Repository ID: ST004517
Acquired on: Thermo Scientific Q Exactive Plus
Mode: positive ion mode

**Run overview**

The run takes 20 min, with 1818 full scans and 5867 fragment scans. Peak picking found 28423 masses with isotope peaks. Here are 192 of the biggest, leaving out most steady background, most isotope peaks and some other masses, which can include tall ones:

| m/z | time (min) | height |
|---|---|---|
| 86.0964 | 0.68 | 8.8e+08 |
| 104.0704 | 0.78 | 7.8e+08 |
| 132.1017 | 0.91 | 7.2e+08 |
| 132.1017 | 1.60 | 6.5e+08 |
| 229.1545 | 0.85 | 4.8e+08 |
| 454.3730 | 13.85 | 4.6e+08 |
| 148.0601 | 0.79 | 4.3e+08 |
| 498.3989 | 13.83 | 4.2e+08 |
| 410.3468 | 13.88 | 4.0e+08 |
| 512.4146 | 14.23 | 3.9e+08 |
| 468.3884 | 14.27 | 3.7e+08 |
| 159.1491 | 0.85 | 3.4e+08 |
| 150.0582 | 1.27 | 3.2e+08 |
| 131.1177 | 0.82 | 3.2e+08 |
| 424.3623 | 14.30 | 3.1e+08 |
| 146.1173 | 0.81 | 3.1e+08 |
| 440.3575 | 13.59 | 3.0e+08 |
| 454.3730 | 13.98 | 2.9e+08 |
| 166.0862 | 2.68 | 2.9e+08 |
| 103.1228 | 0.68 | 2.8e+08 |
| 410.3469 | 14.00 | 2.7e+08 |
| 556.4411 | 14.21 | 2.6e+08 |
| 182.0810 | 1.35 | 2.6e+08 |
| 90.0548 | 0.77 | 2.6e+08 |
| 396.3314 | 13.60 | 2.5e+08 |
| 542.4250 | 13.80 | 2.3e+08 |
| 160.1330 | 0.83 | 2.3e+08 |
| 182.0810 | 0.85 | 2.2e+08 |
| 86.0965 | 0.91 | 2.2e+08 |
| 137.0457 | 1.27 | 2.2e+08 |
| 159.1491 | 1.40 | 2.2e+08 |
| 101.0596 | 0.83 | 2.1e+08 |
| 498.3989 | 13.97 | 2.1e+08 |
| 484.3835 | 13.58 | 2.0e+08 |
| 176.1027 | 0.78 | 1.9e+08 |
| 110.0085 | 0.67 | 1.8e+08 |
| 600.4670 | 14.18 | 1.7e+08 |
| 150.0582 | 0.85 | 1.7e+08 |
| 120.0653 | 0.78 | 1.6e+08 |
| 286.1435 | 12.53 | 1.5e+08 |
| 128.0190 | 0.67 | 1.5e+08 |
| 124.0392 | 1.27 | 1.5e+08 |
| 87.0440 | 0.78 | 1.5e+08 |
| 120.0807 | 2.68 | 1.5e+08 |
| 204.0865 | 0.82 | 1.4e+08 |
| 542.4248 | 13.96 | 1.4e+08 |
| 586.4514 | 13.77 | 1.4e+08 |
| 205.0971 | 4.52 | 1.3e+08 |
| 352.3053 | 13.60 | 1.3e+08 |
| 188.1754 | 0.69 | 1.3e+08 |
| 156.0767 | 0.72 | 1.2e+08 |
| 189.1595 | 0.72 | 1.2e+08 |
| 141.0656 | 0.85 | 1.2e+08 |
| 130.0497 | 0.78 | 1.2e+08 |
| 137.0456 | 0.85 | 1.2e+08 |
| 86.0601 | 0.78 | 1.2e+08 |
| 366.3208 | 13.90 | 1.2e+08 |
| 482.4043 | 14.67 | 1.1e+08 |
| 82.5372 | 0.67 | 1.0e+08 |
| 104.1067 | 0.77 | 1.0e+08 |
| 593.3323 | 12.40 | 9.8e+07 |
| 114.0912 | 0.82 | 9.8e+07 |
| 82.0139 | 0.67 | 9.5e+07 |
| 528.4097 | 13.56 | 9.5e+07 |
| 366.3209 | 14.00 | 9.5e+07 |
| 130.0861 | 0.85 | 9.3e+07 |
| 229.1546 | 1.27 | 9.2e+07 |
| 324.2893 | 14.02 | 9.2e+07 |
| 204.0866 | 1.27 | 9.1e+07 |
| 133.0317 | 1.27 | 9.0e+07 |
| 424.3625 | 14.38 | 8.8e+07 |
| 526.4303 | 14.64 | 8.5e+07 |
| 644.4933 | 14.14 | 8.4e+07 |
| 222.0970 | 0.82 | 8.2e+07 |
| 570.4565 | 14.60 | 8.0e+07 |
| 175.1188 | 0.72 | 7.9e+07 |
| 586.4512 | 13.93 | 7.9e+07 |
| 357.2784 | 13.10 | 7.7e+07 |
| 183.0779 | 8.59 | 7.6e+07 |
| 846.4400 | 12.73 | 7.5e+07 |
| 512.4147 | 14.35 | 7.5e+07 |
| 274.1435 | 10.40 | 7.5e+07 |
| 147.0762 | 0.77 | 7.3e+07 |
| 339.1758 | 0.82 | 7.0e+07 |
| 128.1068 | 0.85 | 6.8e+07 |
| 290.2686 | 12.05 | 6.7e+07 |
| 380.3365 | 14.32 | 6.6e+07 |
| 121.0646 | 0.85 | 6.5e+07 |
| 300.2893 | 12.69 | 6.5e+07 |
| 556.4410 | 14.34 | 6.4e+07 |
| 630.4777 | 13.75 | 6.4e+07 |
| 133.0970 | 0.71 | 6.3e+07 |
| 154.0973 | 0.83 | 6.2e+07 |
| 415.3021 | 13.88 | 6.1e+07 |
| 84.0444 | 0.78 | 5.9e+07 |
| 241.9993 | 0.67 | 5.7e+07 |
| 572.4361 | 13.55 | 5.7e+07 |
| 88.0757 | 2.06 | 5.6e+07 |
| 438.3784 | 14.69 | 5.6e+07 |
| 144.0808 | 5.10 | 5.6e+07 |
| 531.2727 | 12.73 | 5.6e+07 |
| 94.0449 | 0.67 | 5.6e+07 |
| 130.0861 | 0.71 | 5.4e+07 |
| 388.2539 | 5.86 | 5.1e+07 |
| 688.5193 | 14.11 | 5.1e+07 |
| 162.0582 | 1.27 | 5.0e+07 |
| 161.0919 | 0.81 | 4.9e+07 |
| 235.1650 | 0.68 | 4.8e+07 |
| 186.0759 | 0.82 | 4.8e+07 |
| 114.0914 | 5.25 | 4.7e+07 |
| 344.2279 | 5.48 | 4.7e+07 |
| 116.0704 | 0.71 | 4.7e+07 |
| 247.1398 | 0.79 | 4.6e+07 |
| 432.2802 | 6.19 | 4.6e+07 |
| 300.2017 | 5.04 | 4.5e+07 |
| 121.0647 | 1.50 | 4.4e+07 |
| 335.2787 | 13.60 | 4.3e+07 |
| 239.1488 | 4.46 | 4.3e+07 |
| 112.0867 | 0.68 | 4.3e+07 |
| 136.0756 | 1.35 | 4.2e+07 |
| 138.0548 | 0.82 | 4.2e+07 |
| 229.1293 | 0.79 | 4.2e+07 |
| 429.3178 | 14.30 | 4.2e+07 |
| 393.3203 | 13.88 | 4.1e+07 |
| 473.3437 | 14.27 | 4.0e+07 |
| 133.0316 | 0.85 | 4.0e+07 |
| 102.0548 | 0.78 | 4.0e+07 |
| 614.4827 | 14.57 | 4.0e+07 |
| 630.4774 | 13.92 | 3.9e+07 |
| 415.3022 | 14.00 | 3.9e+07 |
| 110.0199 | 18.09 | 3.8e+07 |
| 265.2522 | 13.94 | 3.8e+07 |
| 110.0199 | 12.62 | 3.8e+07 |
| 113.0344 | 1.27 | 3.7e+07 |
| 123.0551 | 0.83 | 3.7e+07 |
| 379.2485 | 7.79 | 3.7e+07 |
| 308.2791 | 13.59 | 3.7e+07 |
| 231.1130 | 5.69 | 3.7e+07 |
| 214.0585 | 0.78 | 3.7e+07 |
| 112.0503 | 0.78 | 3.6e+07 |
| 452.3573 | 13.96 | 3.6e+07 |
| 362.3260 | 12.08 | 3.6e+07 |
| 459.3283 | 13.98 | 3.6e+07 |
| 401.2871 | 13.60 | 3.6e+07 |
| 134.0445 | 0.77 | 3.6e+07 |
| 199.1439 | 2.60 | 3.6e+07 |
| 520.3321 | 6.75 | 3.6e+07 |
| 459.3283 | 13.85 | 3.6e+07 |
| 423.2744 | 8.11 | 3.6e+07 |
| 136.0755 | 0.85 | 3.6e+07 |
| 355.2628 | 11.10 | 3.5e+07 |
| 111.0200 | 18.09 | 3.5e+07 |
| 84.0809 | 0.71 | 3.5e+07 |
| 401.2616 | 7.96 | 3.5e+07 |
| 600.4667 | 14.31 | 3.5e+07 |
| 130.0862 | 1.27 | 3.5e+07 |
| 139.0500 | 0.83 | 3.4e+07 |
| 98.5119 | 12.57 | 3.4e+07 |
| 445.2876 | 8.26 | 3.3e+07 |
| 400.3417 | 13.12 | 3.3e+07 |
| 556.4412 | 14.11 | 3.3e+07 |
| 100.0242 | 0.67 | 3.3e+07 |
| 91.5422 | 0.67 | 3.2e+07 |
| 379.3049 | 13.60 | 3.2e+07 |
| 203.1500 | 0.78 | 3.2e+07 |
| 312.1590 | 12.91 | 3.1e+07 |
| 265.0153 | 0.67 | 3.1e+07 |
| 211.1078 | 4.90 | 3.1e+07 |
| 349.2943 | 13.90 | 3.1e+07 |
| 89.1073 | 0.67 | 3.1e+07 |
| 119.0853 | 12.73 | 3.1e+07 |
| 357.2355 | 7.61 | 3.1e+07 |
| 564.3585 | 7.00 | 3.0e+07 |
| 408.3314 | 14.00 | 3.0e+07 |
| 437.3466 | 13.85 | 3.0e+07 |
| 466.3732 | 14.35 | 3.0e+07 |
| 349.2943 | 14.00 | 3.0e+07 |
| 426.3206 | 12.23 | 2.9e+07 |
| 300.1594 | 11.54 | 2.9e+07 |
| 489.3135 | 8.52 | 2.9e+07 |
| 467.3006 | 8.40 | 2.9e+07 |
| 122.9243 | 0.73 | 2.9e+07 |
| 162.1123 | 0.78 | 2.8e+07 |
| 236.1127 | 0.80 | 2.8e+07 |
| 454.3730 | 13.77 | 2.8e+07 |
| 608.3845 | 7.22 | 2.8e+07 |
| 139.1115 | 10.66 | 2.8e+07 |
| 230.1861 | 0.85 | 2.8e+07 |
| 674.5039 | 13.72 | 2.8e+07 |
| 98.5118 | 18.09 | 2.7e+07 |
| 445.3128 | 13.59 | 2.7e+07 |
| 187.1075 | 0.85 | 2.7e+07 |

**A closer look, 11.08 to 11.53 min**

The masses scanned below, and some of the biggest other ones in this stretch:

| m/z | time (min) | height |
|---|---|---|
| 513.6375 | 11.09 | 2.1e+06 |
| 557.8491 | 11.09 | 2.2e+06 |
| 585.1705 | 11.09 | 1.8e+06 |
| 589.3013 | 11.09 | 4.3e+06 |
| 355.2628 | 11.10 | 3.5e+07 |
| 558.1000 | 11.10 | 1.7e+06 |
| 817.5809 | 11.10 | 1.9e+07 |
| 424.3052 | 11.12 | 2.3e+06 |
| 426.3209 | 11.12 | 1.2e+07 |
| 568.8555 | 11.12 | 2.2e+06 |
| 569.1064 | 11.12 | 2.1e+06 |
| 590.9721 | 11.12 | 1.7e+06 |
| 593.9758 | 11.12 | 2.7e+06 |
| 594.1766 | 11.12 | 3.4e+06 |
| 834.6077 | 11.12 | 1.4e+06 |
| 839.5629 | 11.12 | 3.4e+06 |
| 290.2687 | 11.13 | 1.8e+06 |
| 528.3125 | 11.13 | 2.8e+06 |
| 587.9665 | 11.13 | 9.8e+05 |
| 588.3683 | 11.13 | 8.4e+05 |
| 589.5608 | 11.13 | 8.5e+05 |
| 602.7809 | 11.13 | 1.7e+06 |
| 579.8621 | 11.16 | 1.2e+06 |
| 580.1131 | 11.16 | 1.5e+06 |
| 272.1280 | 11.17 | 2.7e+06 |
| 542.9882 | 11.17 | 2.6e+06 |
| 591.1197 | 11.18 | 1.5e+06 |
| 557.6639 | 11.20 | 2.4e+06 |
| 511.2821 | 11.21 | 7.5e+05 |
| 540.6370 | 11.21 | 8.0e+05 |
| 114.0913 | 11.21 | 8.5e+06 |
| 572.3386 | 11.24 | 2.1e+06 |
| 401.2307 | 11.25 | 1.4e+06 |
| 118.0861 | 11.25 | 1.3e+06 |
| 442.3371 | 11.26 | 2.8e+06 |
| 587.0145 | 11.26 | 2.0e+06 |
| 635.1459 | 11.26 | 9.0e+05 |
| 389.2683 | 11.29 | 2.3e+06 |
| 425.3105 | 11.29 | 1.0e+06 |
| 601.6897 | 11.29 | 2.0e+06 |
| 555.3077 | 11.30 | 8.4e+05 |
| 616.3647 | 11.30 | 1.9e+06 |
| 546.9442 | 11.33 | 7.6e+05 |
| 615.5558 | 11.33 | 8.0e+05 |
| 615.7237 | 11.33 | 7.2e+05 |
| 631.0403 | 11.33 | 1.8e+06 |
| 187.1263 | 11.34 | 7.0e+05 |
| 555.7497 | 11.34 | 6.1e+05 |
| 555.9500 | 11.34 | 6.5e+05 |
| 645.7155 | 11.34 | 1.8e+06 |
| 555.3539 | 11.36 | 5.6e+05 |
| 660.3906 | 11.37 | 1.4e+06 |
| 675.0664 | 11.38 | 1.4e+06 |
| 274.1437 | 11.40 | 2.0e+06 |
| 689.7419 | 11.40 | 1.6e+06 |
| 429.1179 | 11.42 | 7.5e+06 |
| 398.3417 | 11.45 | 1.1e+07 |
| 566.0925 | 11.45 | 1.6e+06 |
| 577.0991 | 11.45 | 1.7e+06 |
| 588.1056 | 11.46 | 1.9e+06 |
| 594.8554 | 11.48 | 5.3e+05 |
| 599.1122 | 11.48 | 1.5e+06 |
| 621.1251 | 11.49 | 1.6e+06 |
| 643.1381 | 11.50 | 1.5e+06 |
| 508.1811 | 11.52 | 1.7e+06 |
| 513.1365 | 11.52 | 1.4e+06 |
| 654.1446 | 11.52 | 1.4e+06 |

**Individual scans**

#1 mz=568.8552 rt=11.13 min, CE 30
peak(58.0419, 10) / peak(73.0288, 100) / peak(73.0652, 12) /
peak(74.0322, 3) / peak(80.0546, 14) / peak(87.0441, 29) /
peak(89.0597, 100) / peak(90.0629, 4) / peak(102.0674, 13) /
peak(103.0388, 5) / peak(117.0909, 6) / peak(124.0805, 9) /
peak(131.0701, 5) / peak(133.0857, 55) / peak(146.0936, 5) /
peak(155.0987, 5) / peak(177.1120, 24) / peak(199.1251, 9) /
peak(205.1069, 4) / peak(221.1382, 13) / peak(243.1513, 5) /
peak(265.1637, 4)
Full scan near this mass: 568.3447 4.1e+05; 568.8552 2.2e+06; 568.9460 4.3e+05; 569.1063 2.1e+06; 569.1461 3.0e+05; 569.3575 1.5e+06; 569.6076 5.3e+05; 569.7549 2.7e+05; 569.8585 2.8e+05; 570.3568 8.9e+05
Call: Low-mass fragments fit 133.0857 C6H13O3+, 117.0909 C6H13O2+, 89.0597 C4H9O2+, 87.0441 C4H7O2+, 73.0652 C4H9O+, 73.0288 C3H5O2+. Commonly read as 133.0857 (polyethylene glycol unit), 89.0597 (polyethylene glycol unit), though other structures fit. The spectrum may be mixed.

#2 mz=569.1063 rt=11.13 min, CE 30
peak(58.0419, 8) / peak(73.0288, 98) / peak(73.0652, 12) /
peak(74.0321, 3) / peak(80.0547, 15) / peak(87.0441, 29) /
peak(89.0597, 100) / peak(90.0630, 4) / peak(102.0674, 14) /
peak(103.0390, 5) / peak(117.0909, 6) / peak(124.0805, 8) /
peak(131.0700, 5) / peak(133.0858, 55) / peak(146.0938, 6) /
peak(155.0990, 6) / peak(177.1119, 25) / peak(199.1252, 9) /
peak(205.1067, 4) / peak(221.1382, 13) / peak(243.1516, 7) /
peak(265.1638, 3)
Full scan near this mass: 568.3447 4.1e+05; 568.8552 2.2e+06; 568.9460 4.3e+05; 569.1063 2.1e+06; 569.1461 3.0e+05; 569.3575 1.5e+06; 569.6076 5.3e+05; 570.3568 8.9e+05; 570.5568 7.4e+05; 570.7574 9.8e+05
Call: Candidate ion formulas, none certain: C24H26O14P+ 0.15. Low-mass fragments fit 133.0858 C6H13O3+, 117.0909 C6H13O2+, 103.0390 C4H7O3+, 89.0597 C4H9O2+, 87.0441 C4H7O2+, 73.0652 C4H9O+, 73.0288 C3H5O2+. Commonly read as 133.0858 (polyethylene glycol unit), 89.0597 (polyethylene glycol unit), though other structures fit. The spectrum may be mixed.

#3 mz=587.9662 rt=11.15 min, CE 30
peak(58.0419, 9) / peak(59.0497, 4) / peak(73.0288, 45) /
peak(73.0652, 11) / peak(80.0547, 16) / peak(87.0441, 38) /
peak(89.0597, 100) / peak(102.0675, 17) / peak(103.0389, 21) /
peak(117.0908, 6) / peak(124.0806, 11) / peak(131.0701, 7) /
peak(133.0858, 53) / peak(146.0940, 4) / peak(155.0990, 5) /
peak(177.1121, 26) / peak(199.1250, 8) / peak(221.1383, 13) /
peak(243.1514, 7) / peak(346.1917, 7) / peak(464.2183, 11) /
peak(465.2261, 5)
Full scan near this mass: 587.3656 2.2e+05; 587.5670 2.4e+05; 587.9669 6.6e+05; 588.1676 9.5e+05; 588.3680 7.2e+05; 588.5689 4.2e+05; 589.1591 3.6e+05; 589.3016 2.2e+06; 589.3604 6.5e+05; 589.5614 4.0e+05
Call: Low-mass fragments fit 133.0858 C6H13O3+, 131.0701 C6H11O3+, 117.0908 C6H13O2+, 103.0389 C4H7O3+, 89.0597 C4H9O2+, 87.0441 C4H7O2+, 73.0652 C4H9O+, 73.0288 C3H5O2+. Commonly read as 133.0858 (polyethylene glycol unit), 89.0597 (polyethylene glycol unit), though other structures fit. The spectrum may be mixed.

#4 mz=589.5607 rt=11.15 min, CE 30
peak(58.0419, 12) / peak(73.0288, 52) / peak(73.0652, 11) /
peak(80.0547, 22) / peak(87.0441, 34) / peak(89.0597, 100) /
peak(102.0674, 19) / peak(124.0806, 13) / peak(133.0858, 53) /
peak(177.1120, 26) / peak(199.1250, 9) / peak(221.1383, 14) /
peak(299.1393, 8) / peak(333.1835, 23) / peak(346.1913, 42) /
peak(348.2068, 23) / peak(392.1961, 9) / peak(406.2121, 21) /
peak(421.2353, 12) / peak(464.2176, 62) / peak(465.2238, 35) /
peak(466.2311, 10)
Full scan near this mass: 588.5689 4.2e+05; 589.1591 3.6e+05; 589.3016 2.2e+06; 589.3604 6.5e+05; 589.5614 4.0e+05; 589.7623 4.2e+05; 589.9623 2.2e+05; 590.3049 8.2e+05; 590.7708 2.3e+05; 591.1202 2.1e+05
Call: Low-mass fragments fit 133.0858 C6H13O3+, 89.0597 C4H9O2+, 87.0441 C4H7O2+, 73.0652 C4H9O+, 73.0288 C3H5O2+. Commonly read as 133.0858 (polyethylene glycol unit), 89.0597 (polyethylene glycol unit), though other structures fit. The spectrum may be mixed.

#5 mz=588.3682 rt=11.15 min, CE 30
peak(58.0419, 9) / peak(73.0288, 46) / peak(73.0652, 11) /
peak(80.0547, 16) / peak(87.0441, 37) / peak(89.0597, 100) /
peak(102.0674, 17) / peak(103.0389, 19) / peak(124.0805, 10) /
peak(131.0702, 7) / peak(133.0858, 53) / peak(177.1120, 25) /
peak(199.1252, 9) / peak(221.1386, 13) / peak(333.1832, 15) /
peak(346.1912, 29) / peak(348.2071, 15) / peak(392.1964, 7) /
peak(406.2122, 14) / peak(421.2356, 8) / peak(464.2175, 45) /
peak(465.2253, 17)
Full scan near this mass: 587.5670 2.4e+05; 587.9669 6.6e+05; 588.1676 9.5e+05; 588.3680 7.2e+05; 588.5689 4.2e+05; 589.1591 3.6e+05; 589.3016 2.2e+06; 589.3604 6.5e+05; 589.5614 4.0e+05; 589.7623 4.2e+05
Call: Low-mass fragments fit 133.0858 C6H13O3+, 131.0702 C6H11O3+, 103.0389 C4H7O3+, 89.0597 C4H9O2+, 87.0441 C4H7O2+, 73.0652 C4H9O+, 73.0288 C3H5O2+. Commonly read as 133.0858 (polyethylene glycol unit), 89.0597 (polyethylene glycol unit), though other structures fit. The spectrum may be mixed.

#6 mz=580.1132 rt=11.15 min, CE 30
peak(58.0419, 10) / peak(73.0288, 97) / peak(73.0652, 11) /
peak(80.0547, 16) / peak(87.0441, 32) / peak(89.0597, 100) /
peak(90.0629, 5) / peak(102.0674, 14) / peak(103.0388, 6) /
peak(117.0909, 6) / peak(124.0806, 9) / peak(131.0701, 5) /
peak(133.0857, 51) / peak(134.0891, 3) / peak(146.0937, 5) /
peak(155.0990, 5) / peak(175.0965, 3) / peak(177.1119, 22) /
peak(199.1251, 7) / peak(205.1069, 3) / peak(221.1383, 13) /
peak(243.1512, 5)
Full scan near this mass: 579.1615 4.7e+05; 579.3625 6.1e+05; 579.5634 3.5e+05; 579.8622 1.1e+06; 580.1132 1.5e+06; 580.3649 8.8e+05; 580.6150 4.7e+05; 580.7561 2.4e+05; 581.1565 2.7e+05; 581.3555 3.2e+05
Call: Low-mass fragments fit 133.0857 C6H13O3+, 131.0701 C6H11O3+, 117.0909 C6H13O2+, 103.0388 C4H7O3+, 89.0597 C4H9O2+, 87.0441 C4H7O2+, 73.0652 C4H9O+, 73.0288 C3H5O2+. Commonly read as 133.0857 (polyethylene glycol unit), 89.0597 (polyethylene glycol unit), though other structures fit. The spectrum may be mixed.

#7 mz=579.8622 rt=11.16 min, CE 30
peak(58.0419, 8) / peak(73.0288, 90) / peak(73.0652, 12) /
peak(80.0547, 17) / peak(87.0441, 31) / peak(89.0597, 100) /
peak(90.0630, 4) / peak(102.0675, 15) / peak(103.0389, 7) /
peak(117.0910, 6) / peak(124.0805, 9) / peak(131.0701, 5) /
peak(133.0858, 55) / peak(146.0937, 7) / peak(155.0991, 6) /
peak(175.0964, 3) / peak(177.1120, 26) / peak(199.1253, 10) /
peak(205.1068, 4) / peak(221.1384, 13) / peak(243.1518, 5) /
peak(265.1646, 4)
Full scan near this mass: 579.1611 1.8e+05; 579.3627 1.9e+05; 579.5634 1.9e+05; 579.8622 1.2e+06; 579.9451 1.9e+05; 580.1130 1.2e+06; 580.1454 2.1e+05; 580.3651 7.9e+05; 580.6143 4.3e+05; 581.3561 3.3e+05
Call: Low-mass fragments fit 133.0858 C6H13O3+, 117.0910 C6H13O2+, 103.0389 C4H7O3+, 89.0597 C4H9O2+, 87.0441 C4H7O2+, 73.0652 C4H9O+, 73.0288 C3H5O2+. Commonly read as 133.0858 (polyethylene glycol unit), 89.0597 (polyethylene glycol unit), though other structures fit. The spectrum may be mixed.

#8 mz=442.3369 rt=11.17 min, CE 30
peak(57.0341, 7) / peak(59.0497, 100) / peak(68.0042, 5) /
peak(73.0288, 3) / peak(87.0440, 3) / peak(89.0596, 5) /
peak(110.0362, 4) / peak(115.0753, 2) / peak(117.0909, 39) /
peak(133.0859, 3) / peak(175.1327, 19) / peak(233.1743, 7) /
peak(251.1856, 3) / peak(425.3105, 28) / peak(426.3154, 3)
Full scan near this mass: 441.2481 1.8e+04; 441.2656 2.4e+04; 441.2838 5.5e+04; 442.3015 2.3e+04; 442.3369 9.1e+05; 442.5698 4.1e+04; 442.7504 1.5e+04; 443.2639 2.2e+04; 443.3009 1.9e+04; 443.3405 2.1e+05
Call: [M+NH4]+ of C21H44O8, probably PPG (7), CC(O)COC(C)COC(C)COC(C)COC(C)COC(C)COC(C)CO.
Structure candidates for C21H44O8 [M+NH4]+, most likely first: PPG (7), CC(O)COC(C)COC(C)COC(C)COC(C)COC(C)COC(C)CO: 84%; CC(O)COCC(C)OCC(C)OCC(C)OCC(C)OCC(C)OCC(C)O: 3%; not listed: 13%
Fragment ions: 57.0341 C3H5O+; 59.0497 C3H7O+; 89.0596 C4H9O2+ (*COC(C)CO); 117.0909 C6H13O2+; 175.1327 C9H19O3+; 233.1743 C12H25O4+; 425.3105 C21H45O8+

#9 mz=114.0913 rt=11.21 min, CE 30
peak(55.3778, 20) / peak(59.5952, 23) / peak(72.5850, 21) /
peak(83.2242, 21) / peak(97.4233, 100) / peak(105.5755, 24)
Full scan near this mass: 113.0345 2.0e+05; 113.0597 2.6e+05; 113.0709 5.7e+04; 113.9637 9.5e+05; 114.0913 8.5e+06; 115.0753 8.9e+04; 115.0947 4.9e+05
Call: Best ion formula, uncertain: C6H12NO+. This scan alone may not settle the call. Much of the strong signal is not assigned to this ion.

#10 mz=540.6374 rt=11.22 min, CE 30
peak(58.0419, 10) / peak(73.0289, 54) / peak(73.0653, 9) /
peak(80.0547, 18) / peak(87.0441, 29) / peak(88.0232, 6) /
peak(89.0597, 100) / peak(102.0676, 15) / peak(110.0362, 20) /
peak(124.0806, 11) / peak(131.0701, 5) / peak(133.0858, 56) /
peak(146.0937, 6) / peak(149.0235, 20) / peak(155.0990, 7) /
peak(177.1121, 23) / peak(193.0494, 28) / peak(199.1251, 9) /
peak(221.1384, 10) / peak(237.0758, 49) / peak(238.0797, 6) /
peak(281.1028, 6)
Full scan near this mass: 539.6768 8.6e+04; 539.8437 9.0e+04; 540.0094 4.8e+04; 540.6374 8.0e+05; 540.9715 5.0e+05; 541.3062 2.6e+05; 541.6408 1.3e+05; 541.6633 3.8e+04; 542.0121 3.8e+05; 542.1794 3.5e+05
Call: Low-mass fragments fit 133.0858 C6H13O3+, 89.0597 C4H9O2+, 87.0441 C4H7O2+, 73.0653 C4H9O+, 73.0289 C3H5O2+. Commonly read as 133.0858 (polyethylene glycol unit), 89.0597 (polyethylene glycol unit), though other structures fit. The spectrum may be mixed.

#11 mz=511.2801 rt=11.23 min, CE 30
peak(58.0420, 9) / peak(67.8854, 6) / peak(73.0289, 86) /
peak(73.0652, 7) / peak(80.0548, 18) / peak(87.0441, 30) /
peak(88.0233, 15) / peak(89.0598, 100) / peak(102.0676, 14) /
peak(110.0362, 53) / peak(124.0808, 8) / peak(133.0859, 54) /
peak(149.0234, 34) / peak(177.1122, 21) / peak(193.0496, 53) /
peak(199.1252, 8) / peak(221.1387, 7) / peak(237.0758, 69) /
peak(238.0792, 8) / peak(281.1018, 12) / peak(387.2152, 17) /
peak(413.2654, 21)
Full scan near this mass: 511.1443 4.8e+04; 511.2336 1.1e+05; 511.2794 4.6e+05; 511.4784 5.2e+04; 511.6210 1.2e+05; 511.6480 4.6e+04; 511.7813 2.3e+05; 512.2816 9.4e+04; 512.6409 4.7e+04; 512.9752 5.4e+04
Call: Candidate ion formulas, none certain: C29H39N2O6+ 0.58. Assuming C29H39N2O6+: fragments: 387.2152 C23H31O5+, 281.1018 C14H17O6+, 237.0758 C12H13O5+, 193.0496 C10H9O4+, 149.0234 C8H5O3+, 87.0441 C4H7O2+, 73.0652 C4H9O+, 73.0289 C3H5O2+. The spectrum may be mixed.

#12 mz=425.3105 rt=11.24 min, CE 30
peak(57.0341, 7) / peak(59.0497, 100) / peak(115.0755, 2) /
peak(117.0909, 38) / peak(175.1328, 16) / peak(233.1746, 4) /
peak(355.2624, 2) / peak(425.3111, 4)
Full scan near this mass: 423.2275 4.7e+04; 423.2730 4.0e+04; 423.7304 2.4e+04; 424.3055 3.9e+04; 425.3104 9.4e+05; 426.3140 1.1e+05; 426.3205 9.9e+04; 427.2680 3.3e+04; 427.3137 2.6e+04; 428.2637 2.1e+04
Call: Appears at about the same time as scan 8, and the two masses fit one molecule, C21H44O8, as [M+NH4]+ there and [M+H]+ here. [M+H]+, C21H44O8, CC(O)COC(C)COC(C)COC(C)COC(C)COC(C)COC(C)CO, PPG (7) [level 2]. Compound class: Organic oxygen compounds / Organooxygen compounds.
Fragment ions: 57.0341 C3H5O+; 59.0497 C3H7O+; 115.0755 C6H11O2+; 117.0909 C6H13O2+; 175.1328 C9H19O3+; 233.1746 C12H25O4+; 425.3111 C21H45O8+ (precursor)

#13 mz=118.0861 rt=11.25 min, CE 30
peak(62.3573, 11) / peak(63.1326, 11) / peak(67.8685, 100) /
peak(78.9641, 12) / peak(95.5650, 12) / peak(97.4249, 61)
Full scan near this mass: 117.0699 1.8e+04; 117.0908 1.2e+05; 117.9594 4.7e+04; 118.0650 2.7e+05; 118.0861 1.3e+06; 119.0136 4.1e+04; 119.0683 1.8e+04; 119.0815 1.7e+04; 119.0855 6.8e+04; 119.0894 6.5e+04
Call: Best ion formula, uncertain: C5H12NO2+. This scan alone may not settle the call. Much of the strong signal is not assigned to this ion.

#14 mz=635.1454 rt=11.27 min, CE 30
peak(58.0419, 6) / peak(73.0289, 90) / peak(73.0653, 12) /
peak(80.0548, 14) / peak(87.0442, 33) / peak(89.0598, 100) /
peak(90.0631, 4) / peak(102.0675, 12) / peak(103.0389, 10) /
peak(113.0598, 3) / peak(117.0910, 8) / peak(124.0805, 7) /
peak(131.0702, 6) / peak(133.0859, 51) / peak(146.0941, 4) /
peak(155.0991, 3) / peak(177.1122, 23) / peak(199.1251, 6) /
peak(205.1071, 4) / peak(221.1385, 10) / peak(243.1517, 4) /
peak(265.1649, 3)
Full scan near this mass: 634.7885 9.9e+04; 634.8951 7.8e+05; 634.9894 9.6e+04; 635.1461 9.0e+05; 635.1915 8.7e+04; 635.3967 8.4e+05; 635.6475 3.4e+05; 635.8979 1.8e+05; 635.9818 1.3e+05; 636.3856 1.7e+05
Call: Low-mass fragments fit 133.0859 C6H13O3+, 131.0702 C6H11O3+, 117.0910 C6H13O2+, 103.0389 C4H7O3+, 89.0598 C4H9O2+, 87.0442 C4H7O2+, 73.0653 C4H9O+, 73.0289 C3H5O2+. Commonly read as 133.0859 (polyethylene glycol unit), 89.0598 (polyethylene glycol unit), though other structures fit. The spectrum may be mixed.

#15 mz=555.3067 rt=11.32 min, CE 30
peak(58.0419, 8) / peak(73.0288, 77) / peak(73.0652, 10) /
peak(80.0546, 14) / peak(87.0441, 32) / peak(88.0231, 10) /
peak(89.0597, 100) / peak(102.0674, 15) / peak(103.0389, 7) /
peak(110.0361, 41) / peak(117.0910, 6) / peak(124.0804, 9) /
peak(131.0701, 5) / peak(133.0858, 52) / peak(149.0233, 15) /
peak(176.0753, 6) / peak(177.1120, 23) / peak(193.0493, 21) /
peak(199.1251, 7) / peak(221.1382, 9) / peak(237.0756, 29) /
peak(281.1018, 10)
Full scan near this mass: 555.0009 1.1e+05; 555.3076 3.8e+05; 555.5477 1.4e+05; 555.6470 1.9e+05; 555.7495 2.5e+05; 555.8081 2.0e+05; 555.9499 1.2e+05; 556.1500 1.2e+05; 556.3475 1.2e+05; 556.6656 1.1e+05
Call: Low-mass fragments fit 133.0858 C6H13O3+, 117.0910 C6H13O2+, 103.0389 C4H7O3+, 89.0597 C4H9O2+, 87.0441 C4H7O2+, 73.0652 C4H9O+, 73.0288 C3H5O2+. Commonly read as 133.0858 (polyethylene glycol unit), 89.0597 (polyethylene glycol unit), though other structures fit. The spectrum may be mixed.

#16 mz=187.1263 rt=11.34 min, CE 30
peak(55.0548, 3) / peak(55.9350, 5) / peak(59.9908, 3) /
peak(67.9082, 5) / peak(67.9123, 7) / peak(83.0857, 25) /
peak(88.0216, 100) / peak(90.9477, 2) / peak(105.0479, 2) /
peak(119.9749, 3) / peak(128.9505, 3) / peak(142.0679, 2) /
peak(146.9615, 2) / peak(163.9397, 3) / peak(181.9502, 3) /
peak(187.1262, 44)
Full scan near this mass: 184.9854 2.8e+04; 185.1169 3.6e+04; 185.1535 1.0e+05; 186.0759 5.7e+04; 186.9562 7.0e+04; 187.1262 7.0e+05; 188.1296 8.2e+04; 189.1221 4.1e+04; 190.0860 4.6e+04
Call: Tentatively 3-cyclohexyl-1,1-dimethylthiourea, CN(C)C(=S)NC1CCCCC1 or a related isomer (C9H18N2S, [M+H]+).
Structure candidates for C9H18N2S [M+H]+, most likely first: 3-cyclohexyl-1,1-dimethylthiourea, CN(C)C(=S)NC1CCCCC1: 47%; not listed: 53%
Fragment ions: 83.0857 C6H11+; 88.0216 C3H6NS+; 187.1262 C9H19N2S+ (precursor)

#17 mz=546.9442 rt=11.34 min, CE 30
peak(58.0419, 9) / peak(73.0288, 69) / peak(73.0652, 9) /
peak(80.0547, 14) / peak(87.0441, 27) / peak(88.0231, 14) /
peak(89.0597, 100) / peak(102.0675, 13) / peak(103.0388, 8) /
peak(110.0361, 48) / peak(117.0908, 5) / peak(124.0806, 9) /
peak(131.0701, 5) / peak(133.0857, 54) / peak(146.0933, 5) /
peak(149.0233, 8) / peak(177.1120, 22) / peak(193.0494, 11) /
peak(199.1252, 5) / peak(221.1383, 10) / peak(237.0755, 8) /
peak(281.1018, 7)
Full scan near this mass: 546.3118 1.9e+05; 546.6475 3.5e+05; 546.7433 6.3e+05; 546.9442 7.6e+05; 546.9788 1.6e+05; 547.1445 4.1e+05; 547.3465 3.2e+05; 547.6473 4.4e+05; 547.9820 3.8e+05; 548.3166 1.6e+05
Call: Low-mass fragments fit 133.0857 C6H13O3+, 117.0908 C6H13O2+, 103.0388 C4H7O3+, 89.0597 C4H9O2+, 87.0441 C4H7O2+, 73.0652 C4H9O+, 73.0288 C3H5O2+. Commonly read as 133.0857 (polyethylene glycol unit), 89.0597 (polyethylene glycol unit), though other structures fit. The spectrum may be mixed.

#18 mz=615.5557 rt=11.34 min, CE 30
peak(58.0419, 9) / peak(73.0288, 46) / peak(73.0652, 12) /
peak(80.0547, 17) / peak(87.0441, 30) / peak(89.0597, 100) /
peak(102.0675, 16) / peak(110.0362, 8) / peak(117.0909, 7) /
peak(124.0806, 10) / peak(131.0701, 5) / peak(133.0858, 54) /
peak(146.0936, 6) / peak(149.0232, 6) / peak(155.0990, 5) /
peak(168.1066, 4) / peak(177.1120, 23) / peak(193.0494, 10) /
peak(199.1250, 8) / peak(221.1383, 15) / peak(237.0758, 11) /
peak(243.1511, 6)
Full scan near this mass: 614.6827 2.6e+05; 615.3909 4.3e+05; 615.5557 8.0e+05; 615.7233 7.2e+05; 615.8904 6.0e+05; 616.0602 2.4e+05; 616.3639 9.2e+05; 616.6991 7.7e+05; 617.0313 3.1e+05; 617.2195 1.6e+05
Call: Low-mass fragments fit 133.0858 C6H13O3+, 117.0909 C6H13O2+, 89.0597 C4H9O2+, 87.0441 C4H7O2+, 73.0652 C4H9O+, 73.0288 C3H5O2+. Commonly read as 133.0858 (polyethylene glycol unit), 89.0597 (polyethylene glycol unit), though other structures fit. The spectrum may be mixed.

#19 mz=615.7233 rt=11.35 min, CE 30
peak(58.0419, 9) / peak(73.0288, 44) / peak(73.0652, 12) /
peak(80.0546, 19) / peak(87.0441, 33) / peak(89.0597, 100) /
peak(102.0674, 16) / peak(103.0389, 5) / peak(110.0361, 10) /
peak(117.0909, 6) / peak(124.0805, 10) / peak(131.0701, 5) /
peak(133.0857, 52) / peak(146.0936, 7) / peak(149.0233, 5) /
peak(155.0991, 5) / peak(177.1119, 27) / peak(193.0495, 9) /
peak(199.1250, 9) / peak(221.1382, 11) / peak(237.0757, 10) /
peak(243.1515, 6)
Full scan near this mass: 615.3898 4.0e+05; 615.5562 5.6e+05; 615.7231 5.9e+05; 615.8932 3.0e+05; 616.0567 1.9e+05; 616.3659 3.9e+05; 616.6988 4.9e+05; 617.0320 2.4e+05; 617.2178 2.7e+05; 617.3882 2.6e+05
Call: Low-mass fragments fit 133.0857 C6H13O3+, 131.0701 C6H11O3+, 117.0909 C6H13O2+, 89.0597 C4H9O2+, 87.0441 C4H7O2+, 73.0652 C4H9O+, 73.0288 C3H5O2+. Commonly read as 133.0857 (polyethylene glycol unit), 89.0597 (polyethylene glycol unit), though other structures fit. The spectrum may be mixed.

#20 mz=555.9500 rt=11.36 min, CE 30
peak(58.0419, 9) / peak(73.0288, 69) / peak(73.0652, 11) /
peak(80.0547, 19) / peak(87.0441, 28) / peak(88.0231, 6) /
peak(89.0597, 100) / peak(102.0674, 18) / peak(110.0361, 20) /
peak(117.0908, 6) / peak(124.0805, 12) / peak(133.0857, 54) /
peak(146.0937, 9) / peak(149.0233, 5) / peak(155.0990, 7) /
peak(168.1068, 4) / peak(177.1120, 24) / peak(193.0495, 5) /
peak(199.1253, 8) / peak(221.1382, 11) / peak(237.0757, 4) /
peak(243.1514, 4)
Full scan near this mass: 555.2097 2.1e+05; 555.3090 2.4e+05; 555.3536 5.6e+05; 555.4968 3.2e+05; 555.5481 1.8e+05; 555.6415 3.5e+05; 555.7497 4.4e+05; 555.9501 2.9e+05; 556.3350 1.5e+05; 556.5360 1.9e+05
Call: Low-mass fragments fit 133.0857 C6H13O3+, 117.0908 C6H13O2+, 89.0597 C4H9O2+, 87.0441 C4H7O2+, 73.0652 C4H9O+, 73.0288 C3H5O2+. Commonly read as 133.0857 (polyethylene glycol unit), 89.0597 (polyethylene glycol unit), though other structures fit. The spectrum may be mixed.

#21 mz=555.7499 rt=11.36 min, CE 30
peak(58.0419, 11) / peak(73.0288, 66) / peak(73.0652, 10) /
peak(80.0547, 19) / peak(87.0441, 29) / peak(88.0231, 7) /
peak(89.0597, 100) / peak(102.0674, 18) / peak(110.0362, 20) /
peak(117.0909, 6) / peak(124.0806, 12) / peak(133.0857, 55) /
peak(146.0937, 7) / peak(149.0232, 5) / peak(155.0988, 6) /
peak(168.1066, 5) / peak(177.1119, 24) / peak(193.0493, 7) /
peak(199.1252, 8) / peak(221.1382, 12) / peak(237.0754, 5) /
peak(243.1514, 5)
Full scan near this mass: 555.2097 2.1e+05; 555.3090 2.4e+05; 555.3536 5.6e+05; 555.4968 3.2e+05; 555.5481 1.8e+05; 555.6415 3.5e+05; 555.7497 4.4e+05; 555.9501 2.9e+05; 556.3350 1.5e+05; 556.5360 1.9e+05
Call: Low-mass fragments fit 133.0857 C6H13O3+, 117.0909 C6H13O2+, 89.0597 C4H9O2+, 87.0441 C4H7O2+, 73.0652 C4H9O+, 73.0288 C3H5O2+. Commonly read as 133.0857 (polyethylene glycol unit), 89.0597 (polyethylene glycol unit), though other structures fit. The spectrum may be mixed.

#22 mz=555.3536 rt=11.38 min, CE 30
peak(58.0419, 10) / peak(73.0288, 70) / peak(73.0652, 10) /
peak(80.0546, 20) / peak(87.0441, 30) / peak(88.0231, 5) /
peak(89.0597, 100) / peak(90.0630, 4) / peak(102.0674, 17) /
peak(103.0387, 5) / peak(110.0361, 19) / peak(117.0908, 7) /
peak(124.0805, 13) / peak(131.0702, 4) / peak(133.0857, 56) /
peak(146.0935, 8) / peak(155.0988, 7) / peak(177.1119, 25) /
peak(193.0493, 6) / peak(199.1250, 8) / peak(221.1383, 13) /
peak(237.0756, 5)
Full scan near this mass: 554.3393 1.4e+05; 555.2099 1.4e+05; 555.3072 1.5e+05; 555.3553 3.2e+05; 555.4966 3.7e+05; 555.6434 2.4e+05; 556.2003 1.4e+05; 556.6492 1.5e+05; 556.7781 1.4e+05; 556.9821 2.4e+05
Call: Best ion formula, uncertain: C30H51O9+. The spectrum may be mixed.
Fragment ions: 73.0288 C3H5O2+; 73.0652 C4H9O+; 87.0441 C4H7O2+; 89.0597 C4H9O2+; 103.0387 C4H7O3+; 110.0361 C6H6O2+•; 117.0908 C6H13O2+; 131.0702 C6H11O3+; 133.0857 C6H13O3+; 177.1119 C8H17O4+; 193.0493 C10H9O4+; 221.1383 C10H21O5+; 237.0756 C12H13O5+

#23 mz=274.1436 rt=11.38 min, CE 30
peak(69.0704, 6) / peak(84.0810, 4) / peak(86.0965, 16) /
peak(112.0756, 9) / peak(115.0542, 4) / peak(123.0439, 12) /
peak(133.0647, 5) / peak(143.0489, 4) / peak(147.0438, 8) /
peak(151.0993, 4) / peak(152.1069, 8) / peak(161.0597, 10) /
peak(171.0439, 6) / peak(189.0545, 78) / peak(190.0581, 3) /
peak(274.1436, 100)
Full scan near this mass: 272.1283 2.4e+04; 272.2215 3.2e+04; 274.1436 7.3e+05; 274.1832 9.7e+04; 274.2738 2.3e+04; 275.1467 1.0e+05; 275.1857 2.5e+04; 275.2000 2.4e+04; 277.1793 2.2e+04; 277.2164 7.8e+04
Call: [M+H]+ of C16H19NO3; best candidate, uncertain: O=C(C=CC=Cc1ccc(O)c(O)c1)N1CCCCC1.
Structure candidates for C16H19NO3 [M+H]+, most likely first: O=C(C=CC=Cc1ccc(O)c(O)c1)N1CCCCC1: 66%; not listed: 34%
Fragment ions: 69.0704 C5H9+; 84.0810 C5H10N+; 86.0965 C5H12N+; 112.0756 C6H10NO+; 115.0542 C9H7+; 123.0439 C7H7O2+; 133.0647 C9H9O+; 143.0489 C10H7O+; 147.0438 C9H7O2+; 152.1069 C9H14NO+; 161.0597 C10H9O2+; 171.0439 C11H7O2+; 189.0545 C11H9O3+; 274.1436 C16H20NO3+ (precursor)

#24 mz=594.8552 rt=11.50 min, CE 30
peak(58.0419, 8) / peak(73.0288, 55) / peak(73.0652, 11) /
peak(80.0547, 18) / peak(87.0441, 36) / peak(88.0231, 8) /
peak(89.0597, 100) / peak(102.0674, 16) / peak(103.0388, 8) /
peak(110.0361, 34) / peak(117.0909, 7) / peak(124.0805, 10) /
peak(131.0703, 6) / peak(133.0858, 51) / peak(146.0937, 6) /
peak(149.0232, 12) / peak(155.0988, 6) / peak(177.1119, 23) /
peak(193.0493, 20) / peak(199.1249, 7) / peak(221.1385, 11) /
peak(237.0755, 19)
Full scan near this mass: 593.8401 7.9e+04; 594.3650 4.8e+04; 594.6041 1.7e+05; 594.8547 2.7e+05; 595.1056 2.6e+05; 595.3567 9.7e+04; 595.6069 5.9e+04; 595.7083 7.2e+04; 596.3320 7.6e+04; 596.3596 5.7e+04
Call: Low-mass fragments fit 133.0858 C6H13O3+, 131.0703 C6H11O3+, 117.0909 C6H13O2+, 103.0388 C4H7O3+, 89.0597 C4H9O2+, 87.0441 C4H7O2+, 73.0652 C4H9O+, 73.0288 C3H5O2+. Commonly read as 133.0858 (polyethylene glycol unit), 89.0597 (polyethylene glycol unit), though other structures fit. The spectrum may be mixed.

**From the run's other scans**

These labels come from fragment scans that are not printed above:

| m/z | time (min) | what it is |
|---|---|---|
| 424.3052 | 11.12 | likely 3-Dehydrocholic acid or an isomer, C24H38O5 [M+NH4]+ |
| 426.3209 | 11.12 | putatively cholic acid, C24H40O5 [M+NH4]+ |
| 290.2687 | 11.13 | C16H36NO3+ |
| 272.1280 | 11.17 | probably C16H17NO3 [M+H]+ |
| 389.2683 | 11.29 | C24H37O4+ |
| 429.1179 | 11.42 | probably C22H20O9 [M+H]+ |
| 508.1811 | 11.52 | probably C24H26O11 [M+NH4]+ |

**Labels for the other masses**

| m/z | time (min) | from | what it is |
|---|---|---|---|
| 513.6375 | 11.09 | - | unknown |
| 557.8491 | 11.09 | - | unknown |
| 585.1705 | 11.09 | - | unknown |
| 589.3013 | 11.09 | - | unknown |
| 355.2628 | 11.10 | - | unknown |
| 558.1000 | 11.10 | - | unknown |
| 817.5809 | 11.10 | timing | probably [2M+H]+ of the molecule that gives 426.3209 (putatively cholic acid) |
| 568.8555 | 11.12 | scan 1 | unknown |
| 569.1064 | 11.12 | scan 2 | unknown |
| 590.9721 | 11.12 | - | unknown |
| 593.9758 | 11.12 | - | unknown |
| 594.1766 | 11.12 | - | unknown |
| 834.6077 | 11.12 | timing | probably [2M+NH4]+ of the molecule that gives 426.3209 (putatively cholic acid) |
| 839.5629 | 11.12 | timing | probably [2M+Na]+ of the molecule that gives 426.3209 (putatively cholic acid) |
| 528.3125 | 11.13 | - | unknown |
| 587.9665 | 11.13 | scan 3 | unknown |
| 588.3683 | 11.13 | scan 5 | unknown |
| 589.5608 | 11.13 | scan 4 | unknown |
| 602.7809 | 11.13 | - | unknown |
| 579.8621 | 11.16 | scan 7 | unknown |
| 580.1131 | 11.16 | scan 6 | unknown |
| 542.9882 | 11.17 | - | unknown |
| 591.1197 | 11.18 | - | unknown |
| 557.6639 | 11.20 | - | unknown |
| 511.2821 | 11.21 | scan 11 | unknown |
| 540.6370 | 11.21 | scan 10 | unknown |
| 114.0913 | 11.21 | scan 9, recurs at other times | tentatively C6H12NO+ (the spectrum may be mixed) (perhaps background, or a peak's tail) |
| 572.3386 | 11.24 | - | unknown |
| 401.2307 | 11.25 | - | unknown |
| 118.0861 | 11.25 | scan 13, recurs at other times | tentatively C5H12NO2+ (the spectrum may be mixed) (perhaps background, or a peak's tail) |
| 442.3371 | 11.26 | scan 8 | likely PPG (7), C21H44O8 [M+NH4]+, usually a lab contaminant |
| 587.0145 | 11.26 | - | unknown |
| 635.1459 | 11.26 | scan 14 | unknown |
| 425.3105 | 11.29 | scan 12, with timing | probably [M+H]+ of the molecule that gives 442.3371 (likely PPG (7)), usually a lab contaminant |
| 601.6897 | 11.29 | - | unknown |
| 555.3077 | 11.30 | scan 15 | unknown |
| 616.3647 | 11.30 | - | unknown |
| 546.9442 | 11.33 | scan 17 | unknown |
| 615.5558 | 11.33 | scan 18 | unknown |
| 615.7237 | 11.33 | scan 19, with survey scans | probably an isotope peak of 615.3900 |
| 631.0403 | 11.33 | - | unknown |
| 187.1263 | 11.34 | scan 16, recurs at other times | tentatively 3-cyclohexyl-1,1-dimethylthiourea or an isomer, C9H18N2S [M+H]+ (perhaps background, or a peak's tail) |
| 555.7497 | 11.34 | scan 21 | unknown |
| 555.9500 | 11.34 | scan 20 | unknown |
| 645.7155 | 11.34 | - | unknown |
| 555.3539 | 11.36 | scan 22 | tentatively C30H51O9+ (the spectrum may be mixed) |
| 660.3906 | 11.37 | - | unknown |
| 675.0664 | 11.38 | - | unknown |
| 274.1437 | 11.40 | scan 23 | tentatively O=C(C=CC=Cc1ccc(O)c(O)c1)N1CCCCC1, C16H19NO3 [M+H]+ |
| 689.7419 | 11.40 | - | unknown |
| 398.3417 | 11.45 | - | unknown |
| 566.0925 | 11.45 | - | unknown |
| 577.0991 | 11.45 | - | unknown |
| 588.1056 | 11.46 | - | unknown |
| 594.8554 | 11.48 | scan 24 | unknown |
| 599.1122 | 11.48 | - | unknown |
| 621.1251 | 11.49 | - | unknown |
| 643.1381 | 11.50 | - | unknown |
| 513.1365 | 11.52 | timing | probably [M+Na]+ of the molecule that gives 508.1811 (C24H26O11) |
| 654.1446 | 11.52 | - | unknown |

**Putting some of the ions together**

- At 11.12 min, 4 masses probably come from one molecule, putatively cholic acid (C24H40O5): 426.3209 [M+NH4]+, 817.5809 [2M+H]+, 839.5629 [2M+Na]+ and 834.6077 [2M+NH4]+.
- At 11.26 min, 2 masses probably come from one molecule, likely PPG (7) (C21H44O8), usually a lab contaminant: 442.3371 [M+NH4]+ and 425.3105 [M+H]+.
- At 11.52 min, 2 masses probably come from one molecule, C24H26O11: 508.1811 [M+NH4]+ and 513.1365 [M+Na]+.